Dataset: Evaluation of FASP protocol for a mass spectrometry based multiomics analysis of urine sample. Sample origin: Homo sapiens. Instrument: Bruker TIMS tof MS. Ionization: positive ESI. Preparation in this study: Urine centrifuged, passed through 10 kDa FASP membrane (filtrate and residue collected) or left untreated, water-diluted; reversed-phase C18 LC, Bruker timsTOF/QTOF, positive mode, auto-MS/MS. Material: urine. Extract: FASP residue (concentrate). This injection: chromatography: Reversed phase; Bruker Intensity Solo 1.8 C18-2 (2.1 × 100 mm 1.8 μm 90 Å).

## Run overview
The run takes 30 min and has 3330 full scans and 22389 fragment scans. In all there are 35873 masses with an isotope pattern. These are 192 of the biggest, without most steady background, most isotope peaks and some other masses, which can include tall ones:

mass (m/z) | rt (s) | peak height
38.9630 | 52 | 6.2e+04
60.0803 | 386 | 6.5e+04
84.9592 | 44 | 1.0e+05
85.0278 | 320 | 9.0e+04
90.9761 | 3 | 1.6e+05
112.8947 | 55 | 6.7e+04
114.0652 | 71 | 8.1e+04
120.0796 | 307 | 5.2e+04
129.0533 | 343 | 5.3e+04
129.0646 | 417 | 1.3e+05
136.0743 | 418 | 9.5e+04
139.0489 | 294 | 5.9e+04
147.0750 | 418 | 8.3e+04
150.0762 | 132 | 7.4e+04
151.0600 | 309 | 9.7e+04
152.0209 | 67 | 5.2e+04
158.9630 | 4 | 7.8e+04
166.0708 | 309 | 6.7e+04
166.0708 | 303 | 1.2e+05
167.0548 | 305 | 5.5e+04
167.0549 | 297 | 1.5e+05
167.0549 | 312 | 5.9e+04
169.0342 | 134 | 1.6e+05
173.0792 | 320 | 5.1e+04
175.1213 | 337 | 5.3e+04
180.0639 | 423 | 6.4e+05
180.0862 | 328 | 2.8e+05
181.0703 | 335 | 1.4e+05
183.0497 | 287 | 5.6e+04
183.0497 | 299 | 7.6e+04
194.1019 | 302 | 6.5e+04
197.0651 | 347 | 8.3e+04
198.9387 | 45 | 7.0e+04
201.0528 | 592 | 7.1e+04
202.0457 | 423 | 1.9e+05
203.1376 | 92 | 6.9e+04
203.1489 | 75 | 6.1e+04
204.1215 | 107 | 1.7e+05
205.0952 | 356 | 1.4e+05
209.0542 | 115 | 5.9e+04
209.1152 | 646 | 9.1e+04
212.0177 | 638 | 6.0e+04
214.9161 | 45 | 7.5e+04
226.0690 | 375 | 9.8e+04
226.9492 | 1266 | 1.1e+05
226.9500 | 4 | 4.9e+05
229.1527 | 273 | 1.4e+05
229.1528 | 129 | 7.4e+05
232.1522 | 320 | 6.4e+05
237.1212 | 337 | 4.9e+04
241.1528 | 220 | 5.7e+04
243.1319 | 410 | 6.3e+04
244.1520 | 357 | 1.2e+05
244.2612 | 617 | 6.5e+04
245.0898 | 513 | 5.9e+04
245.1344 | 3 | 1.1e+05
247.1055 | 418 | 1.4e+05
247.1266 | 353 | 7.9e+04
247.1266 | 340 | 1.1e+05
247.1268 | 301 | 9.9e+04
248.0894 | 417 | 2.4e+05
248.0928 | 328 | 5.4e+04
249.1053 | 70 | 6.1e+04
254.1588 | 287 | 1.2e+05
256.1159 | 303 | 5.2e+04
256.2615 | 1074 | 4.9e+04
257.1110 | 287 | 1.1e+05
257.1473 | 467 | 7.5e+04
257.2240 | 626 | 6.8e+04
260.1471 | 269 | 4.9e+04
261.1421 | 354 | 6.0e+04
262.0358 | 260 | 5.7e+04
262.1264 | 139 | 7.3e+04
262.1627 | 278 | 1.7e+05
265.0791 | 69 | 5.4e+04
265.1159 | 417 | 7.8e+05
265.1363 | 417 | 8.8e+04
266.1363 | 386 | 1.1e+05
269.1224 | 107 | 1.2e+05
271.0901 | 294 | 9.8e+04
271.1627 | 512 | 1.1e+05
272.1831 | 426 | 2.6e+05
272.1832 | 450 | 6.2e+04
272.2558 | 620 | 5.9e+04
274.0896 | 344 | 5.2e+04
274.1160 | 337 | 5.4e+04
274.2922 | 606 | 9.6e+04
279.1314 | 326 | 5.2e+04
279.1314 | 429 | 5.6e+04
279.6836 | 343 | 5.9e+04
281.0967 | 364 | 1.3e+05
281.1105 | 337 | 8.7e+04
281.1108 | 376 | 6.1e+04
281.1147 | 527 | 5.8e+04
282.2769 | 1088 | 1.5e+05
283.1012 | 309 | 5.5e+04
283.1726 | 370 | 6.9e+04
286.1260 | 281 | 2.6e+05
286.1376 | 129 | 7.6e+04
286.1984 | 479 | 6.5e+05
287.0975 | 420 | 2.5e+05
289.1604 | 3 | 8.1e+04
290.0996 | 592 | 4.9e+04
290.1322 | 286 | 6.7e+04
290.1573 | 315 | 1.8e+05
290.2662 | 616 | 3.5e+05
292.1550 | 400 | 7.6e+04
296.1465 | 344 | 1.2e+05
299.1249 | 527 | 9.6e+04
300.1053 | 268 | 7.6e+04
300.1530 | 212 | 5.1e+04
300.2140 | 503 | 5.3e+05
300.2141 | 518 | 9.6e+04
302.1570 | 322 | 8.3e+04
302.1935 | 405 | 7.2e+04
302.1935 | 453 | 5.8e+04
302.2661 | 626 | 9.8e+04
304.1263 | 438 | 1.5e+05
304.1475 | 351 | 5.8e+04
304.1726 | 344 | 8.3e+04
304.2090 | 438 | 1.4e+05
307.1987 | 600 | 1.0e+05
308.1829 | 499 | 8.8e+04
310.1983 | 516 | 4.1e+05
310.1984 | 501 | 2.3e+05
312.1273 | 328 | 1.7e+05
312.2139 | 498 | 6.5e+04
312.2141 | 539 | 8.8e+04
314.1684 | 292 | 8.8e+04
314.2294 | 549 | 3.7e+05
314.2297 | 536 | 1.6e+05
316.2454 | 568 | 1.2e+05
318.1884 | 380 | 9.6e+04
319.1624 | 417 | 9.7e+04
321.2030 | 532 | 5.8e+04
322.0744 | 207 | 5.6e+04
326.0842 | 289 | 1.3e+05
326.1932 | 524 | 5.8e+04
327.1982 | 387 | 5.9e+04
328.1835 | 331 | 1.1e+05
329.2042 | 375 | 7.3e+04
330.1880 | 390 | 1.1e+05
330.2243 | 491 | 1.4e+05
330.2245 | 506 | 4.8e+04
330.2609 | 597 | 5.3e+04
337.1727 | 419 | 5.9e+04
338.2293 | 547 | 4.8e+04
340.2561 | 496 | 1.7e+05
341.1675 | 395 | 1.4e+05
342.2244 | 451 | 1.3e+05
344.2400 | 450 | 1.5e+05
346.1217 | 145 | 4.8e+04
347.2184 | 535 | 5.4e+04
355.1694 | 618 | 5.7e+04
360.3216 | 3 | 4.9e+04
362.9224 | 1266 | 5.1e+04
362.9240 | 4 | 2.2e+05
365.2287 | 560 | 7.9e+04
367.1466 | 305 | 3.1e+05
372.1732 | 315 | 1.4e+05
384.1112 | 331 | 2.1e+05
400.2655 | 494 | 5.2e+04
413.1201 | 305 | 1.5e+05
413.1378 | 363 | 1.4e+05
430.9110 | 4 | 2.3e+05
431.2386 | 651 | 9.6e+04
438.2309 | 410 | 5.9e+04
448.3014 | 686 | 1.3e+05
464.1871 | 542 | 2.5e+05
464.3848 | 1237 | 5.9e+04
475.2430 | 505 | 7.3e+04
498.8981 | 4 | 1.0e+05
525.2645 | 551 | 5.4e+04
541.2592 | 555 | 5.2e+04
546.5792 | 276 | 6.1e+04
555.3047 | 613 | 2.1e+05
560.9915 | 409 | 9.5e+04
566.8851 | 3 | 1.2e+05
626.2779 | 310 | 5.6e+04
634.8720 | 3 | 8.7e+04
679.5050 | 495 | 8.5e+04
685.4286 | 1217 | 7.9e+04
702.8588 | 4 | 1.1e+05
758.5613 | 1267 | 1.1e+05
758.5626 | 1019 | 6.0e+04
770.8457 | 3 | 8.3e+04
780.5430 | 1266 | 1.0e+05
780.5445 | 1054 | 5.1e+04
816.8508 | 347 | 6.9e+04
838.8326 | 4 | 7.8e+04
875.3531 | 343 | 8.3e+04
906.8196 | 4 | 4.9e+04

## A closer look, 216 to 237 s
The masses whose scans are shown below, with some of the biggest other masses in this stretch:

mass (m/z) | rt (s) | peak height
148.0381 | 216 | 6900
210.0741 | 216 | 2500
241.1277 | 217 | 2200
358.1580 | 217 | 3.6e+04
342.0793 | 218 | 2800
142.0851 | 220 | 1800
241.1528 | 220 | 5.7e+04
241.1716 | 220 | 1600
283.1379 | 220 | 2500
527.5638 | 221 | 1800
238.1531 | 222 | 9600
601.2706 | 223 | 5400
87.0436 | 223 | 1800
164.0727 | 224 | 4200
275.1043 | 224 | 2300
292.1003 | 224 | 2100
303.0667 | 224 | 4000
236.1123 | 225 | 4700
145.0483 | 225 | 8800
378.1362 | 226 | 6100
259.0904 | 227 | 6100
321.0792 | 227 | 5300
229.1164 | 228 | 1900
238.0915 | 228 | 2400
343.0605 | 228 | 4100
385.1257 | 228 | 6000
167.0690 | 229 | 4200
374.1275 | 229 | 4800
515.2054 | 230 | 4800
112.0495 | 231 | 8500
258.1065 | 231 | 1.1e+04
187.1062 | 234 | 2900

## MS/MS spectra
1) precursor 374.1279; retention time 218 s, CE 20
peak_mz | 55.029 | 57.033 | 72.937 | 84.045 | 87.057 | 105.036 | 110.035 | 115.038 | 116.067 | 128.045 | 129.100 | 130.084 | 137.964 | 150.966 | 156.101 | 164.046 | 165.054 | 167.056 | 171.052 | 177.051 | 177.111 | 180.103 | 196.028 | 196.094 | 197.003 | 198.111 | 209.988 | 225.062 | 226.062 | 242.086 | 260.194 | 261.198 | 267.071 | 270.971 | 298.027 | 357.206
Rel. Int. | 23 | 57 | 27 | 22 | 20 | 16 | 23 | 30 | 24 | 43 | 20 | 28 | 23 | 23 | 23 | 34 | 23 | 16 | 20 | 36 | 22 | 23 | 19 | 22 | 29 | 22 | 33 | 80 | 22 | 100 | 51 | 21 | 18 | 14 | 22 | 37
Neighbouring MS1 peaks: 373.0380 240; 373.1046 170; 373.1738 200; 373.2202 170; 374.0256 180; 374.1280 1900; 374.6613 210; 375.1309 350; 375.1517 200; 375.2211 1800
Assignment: Low-mass fragments fit 156.101 C8H14NO2+, 115.038 C5H7O3+, 57.033 C3H5O+, 55.029 C2H3N2+. Tentative formulas, best first: C14H24N5O3S2+ 0.21. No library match.

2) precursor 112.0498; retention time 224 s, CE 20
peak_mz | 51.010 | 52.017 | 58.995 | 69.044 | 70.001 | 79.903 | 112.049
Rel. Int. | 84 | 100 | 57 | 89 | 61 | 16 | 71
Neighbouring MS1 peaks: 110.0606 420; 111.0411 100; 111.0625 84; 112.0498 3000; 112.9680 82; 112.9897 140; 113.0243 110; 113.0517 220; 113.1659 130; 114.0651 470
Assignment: Best ion formula, uncertain: C4H6N3O+.
Ranked candidates for C4H5N3O [M+H]+: 0.29 Cytosine, N=c1ccnc(O)[nH]1 | 0.71 none of these
Peaks: 51.010 = C3HN+• | 52.017 = C3H2N+ (CH4N2O lost) | 69.044 = C3H5N2+ (HNCO lost) | 112.049 = C4H6N3O+ (precursor)

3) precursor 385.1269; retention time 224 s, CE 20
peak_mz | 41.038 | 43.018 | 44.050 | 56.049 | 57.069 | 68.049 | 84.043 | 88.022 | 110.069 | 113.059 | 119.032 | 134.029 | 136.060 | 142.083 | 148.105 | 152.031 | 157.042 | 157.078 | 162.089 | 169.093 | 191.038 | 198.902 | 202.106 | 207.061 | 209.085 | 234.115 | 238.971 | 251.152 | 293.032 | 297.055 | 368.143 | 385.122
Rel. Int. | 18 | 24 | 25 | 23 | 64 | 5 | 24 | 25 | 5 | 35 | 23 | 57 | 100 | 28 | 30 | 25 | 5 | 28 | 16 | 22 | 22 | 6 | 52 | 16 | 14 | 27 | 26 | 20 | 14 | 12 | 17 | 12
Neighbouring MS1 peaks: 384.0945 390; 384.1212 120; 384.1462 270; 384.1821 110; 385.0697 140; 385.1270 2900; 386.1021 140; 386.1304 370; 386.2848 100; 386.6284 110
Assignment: [M+H]+ of C14H20N6O5S; best candidate, uncertain: S-adenosylhomocysteine, Nc1ncnc2c1ncn2C1OC(CSCCC(N)C(=O)O)C(O)C1O. Likely class: 5'-deoxyribonucleosides. This scan alone may not settle the call.
Ranked candidates for C14H20N6O5S [M+H]+: 0.70 S-adenosylhomocysteine, Nc1ncnc2c1ncn2C1OC(CSCCC(N)C(=O)O)C(O)C1O | 0.10 Nc1ccnc2c1nnn2C1OC(CSCCC(N)C(=O)O)C(O)C1O | 0.04 Nc1ncnc2c1N=NC2C1OC(CSCCC(N)C(=O)O)C(O)C1O | 0.16 none of these
Peaks: 41.038 = C3H5+ | 43.018 = C2H3O+ | 56.049 = C3H6N+ | 57.069 = C4H9+ | 68.049 = C4H6N+ | 84.043 = C4H6NO+ | 113.059 = C6H9O2+ | 119.032 = C4H7O4+ | 157.042 = C6H9N2OS+ | 157.078 = C7H13N2S+ | 162.089 = C10H12NO+ | 191.038 = C8H7N4S+ | 207.061 = C7H7N6O2+ | 209.085 = C11H15NOS+• | 293.032 = C11H9N4O4S+ | 385.122 = C14H21N6O5S+ (precursor)

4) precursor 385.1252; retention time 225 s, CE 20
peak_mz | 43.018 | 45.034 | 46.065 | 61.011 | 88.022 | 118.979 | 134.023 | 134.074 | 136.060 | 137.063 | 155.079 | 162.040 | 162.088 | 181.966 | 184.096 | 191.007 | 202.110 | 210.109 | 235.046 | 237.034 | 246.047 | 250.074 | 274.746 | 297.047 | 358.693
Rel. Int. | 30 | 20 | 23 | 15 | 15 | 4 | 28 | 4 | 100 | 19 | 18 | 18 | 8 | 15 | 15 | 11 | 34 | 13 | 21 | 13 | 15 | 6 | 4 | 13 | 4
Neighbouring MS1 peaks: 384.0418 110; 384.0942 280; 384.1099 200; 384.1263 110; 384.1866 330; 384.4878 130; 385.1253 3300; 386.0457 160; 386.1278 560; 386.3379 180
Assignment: [M+H]+ of C14H20N6O5S, probably S-adenosylhomocysteine, Nc1ncnc2c1ncn2C1OC(CSCCC(N)C(=O)O)C(O)C1O.
Ranked candidates for C14H20N6O5S [M+H]+: 0.78 S-adenosylhomocysteine, Nc1ncnc2c1ncn2C1OC(CSCCC(N)C(=O)O)C(O)C1O | 0.07 C[S+](CC(N)C(=O)[O-])CC1OC(n2cnc3c(N)ncnc32)C(O)C1O | 0.04 Nc1ncnc2c1N=NC2C1OC(CSCCC(N)C(=O)O)C(O)C1O | 0.03 NC(CCS)C(=O)Nc1ncnc2c1ncn2C1OC(CO)C(O)C1O | 0.08 none of these
Peaks: 43.018 = C2H3O+ | 45.034 = C2H5O+ | 46.065 = C2H8N+ | 61.011 = C2H5S+ | 88.022 = C3H6NS+ | 134.023 = C7H4NO2+ | 134.074 = C4H12N3S+ | 136.060 = C4H10NO4+ | 155.079 = C5H9N5O+• | 162.040 = C6H4N5O+ | 184.096 = C9H14NO3+ | 202.110 = C12H14N2O+• | 210.109 = C9H14N4O2+• | 235.046 = C11H9NO5+• | 250.074 = C10H12N5OS+

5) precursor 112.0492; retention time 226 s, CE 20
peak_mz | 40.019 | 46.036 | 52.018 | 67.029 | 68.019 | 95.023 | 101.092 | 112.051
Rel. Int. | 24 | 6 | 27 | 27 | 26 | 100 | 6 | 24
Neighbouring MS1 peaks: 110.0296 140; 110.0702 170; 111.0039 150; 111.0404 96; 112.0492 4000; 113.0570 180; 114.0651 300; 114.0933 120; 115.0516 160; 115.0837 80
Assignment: Ion C4H6N3O+, likely [M+H]+ of C4H5N3O; structure open. This scan alone may not settle the call.
Peaks: 40.019 = C2H2N+ (C2H4N2O lost) | 52.018 = C3H2N+ (CH4N2O lost) | 67.029 = C3H3N2+ (CH3NO lost) | 95.023 = C4H3N2O+ (NH3 lost) | 112.051 = C4H6N3O+ (precursor)

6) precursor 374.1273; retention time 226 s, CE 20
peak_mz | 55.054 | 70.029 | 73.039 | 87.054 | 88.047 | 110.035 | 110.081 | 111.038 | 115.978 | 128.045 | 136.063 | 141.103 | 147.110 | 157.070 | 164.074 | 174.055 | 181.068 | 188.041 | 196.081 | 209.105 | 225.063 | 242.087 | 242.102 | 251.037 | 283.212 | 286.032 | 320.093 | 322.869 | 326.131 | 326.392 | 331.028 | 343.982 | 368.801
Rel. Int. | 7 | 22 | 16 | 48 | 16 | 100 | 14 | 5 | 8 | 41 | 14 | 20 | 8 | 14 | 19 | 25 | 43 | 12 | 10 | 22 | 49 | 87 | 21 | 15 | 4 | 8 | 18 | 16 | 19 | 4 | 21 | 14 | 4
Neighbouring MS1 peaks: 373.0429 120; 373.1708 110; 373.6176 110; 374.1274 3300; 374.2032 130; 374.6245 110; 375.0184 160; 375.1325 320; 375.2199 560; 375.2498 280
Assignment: Precursor loses C5H8O4 to 242.087. Low-mass fragments fit 73.039 C2H5N2O+, 70.029 C3H4NO+, 55.054 C4H7+. No confident formula. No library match.

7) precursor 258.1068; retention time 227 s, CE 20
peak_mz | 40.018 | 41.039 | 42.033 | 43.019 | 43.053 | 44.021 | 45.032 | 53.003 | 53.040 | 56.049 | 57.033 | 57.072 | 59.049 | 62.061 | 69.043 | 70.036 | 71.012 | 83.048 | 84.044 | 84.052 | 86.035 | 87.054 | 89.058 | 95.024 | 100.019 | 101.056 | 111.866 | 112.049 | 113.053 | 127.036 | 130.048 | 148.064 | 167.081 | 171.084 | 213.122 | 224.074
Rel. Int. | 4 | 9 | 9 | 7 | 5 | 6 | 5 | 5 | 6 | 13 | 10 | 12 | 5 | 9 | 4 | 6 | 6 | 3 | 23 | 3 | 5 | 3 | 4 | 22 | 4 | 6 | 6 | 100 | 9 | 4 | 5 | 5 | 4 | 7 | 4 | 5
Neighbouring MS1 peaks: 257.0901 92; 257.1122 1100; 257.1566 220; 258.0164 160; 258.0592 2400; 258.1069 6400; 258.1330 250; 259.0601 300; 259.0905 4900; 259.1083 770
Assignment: Best ion formula, uncertain: C10H16N3O5+.
Peaks: 41.039 = C3H5+ | 42.033 = C2H4N+ | 45.032 = C2H5O+ | 53.003 = C3HO+ | 56.049 = C3H6N+ | 57.033 = C3H5O+ | 59.049 = C3H7O+ | 69.043 = C3H5N2+ | 71.012 = C3H3O2+ | 84.044 = C4H6NO+ | 89.058 = C4H9O2+ | 95.024 = C4H3N2O+ | 112.049 = C4H6N3O+ | 130.048 = C5H8NO3+

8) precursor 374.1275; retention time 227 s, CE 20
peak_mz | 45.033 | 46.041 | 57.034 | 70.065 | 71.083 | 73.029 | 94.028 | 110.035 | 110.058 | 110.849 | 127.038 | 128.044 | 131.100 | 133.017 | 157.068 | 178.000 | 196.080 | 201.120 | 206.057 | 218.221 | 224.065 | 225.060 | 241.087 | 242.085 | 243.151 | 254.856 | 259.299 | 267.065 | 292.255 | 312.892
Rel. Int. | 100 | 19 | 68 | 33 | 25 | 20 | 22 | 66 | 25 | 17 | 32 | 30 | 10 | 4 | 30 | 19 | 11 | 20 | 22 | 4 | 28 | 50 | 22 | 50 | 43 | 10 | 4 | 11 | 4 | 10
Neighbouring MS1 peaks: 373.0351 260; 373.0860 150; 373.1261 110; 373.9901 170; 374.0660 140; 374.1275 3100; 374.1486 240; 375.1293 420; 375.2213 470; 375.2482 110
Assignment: Low-mass fragments fit 127.038 C6H7O3+, 110.035 C4H4N3O+, 94.028 C5H4NO+, 70.065 C4H8N+, 45.033 C2H5O+. No confident formula. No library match.

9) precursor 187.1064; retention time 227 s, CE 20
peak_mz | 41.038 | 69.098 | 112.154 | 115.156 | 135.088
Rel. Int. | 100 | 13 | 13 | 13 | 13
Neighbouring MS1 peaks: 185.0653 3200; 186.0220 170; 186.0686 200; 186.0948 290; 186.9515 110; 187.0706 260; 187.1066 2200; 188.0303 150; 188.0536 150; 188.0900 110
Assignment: Best ion formula, uncertain: C8H15N2O3+. This scan alone may not settle the call.
Peaks: 41.038 = C3H5+

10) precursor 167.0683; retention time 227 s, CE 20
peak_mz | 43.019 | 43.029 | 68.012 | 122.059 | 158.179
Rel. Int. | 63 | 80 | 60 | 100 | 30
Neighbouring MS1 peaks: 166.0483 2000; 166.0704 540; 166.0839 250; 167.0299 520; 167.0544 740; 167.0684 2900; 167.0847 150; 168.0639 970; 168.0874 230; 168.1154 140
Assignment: Best ion formula, uncertain: C9H11O3+. This scan alone may not settle the call. Much of the strong signal is not assigned to this ion.

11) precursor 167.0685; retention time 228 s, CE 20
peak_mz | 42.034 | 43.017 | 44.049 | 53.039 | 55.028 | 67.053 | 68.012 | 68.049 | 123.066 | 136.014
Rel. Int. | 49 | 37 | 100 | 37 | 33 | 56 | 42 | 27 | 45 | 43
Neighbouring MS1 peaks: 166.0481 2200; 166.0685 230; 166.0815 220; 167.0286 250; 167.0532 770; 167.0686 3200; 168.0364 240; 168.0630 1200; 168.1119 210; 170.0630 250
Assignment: Best ion formula, uncertain: C9H11O3+. This scan alone may not settle the call. Much of the strong signal is not assigned to this ion.

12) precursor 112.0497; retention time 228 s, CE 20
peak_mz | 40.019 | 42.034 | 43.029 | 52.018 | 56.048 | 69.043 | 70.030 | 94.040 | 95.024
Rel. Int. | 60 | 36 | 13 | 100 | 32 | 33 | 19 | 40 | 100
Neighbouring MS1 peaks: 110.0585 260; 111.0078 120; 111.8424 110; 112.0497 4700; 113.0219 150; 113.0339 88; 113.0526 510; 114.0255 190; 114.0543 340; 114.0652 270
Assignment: Ion C4H6N3O+, likely [M+H]+ of C4H5N3O; structure open.
Peaks: 40.019 = C2H2N+ (C2H4N2O lost) | 42.034 = C2H4N+ (C2H2N2O lost) | 52.018 = C3H2N+ (CH4N2O lost) | 95.024 = C4H3N2O+ (NH3 lost)

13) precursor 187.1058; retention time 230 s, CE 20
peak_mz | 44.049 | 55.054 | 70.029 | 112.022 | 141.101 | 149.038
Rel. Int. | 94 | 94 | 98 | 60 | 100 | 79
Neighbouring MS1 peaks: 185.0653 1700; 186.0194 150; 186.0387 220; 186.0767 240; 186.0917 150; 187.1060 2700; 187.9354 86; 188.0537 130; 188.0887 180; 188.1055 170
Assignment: Ion C8H15N2O3+, likely [M+H]+ of C8H14N2O3; structure open.
Peaks: 44.049 = C2H6N+ | 55.054 = C4H7+ | 70.029 = C3H4NO+ | 141.101 = C7H13N2O+ (CH2O2 lost)

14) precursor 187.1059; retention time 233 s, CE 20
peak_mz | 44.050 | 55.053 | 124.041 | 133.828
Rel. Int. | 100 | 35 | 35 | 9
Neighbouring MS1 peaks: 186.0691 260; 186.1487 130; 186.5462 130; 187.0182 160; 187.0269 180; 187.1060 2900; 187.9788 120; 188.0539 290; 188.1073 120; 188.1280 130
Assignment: Best ion formula, uncertain: C8H15N2O3+.
Peaks: 44.050 = C2H6N+ | 55.053 = C4H7+

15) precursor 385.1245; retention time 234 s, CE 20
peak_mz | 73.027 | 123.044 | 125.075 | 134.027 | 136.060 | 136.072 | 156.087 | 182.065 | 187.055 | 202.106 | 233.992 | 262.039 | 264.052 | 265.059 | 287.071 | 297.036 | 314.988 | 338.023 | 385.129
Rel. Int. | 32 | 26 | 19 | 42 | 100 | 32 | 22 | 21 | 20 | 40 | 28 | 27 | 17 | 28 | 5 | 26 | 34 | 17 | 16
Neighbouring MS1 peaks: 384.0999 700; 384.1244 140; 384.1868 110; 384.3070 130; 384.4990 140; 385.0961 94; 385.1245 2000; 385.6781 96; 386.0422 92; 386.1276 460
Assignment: [M+H]+ of C14H20N6O5S, probably S-adenosylhomocysteine, Nc1ncnc2c1ncn2C1OC(CSCCC(N)C(=O)O)C(O)C1O. This scan alone may not settle the call.
Ranked candidates for C14H20N6O5S [M+H]+: 0.86 S-adenosylhomocysteine, Nc1ncnc2c1ncn2C1OC(CSCCC(N)C(=O)O)C(O)C1O | 0.14 none of these
Peaks: 73.027 = C3H5O2+ | 123.044 = C7H7O2+ | 136.060 = C4H10NO4+ | 156.087 = C5H10N5O+ | 202.106 = C9H16NO4+ | 262.039 = C12H10N2O3S+• | 265.059 = C7H13N4O5S+ | 385.129 = C14H21N6O5S+ (precursor)

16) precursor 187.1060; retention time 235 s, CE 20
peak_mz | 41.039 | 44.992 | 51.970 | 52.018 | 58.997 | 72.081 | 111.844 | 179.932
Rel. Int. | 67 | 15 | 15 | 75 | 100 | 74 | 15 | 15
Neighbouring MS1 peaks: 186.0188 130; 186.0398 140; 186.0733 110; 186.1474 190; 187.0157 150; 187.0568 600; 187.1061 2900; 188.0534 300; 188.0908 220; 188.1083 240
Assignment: Best ion formula, uncertain: C8H15N2O3+.
Peaks: 41.039 = C3H5+ | 52.018 = C3H2N+ | 72.081 = C4H10N+

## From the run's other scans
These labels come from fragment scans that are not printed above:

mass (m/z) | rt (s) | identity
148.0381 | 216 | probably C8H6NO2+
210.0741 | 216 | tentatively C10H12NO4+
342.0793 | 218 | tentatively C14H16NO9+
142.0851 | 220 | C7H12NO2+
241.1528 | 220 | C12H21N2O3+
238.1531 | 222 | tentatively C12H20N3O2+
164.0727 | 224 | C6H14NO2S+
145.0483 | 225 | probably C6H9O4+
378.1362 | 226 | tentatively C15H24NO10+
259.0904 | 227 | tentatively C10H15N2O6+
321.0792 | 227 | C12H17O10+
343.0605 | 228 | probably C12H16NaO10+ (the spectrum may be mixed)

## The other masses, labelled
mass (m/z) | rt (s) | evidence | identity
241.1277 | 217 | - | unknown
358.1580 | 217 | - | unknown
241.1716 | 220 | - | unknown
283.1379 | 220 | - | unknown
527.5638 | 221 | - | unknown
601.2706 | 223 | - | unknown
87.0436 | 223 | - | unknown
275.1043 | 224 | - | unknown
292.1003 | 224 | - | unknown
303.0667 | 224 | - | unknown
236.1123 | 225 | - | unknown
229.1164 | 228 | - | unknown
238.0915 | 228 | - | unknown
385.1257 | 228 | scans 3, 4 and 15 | likely S-adenosylhomocysteine, C14H20N6O5S [M+H]+
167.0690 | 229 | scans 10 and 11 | tentatively C9H11O3+ (the spectrum may be mixed)
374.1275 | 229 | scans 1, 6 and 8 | unknown
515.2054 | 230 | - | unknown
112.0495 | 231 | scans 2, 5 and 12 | probably C4H5N3O [M+H]+
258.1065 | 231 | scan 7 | tentatively C10H16N3O5+
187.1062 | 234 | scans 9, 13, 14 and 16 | probably C8H14N2O3 [M+H]+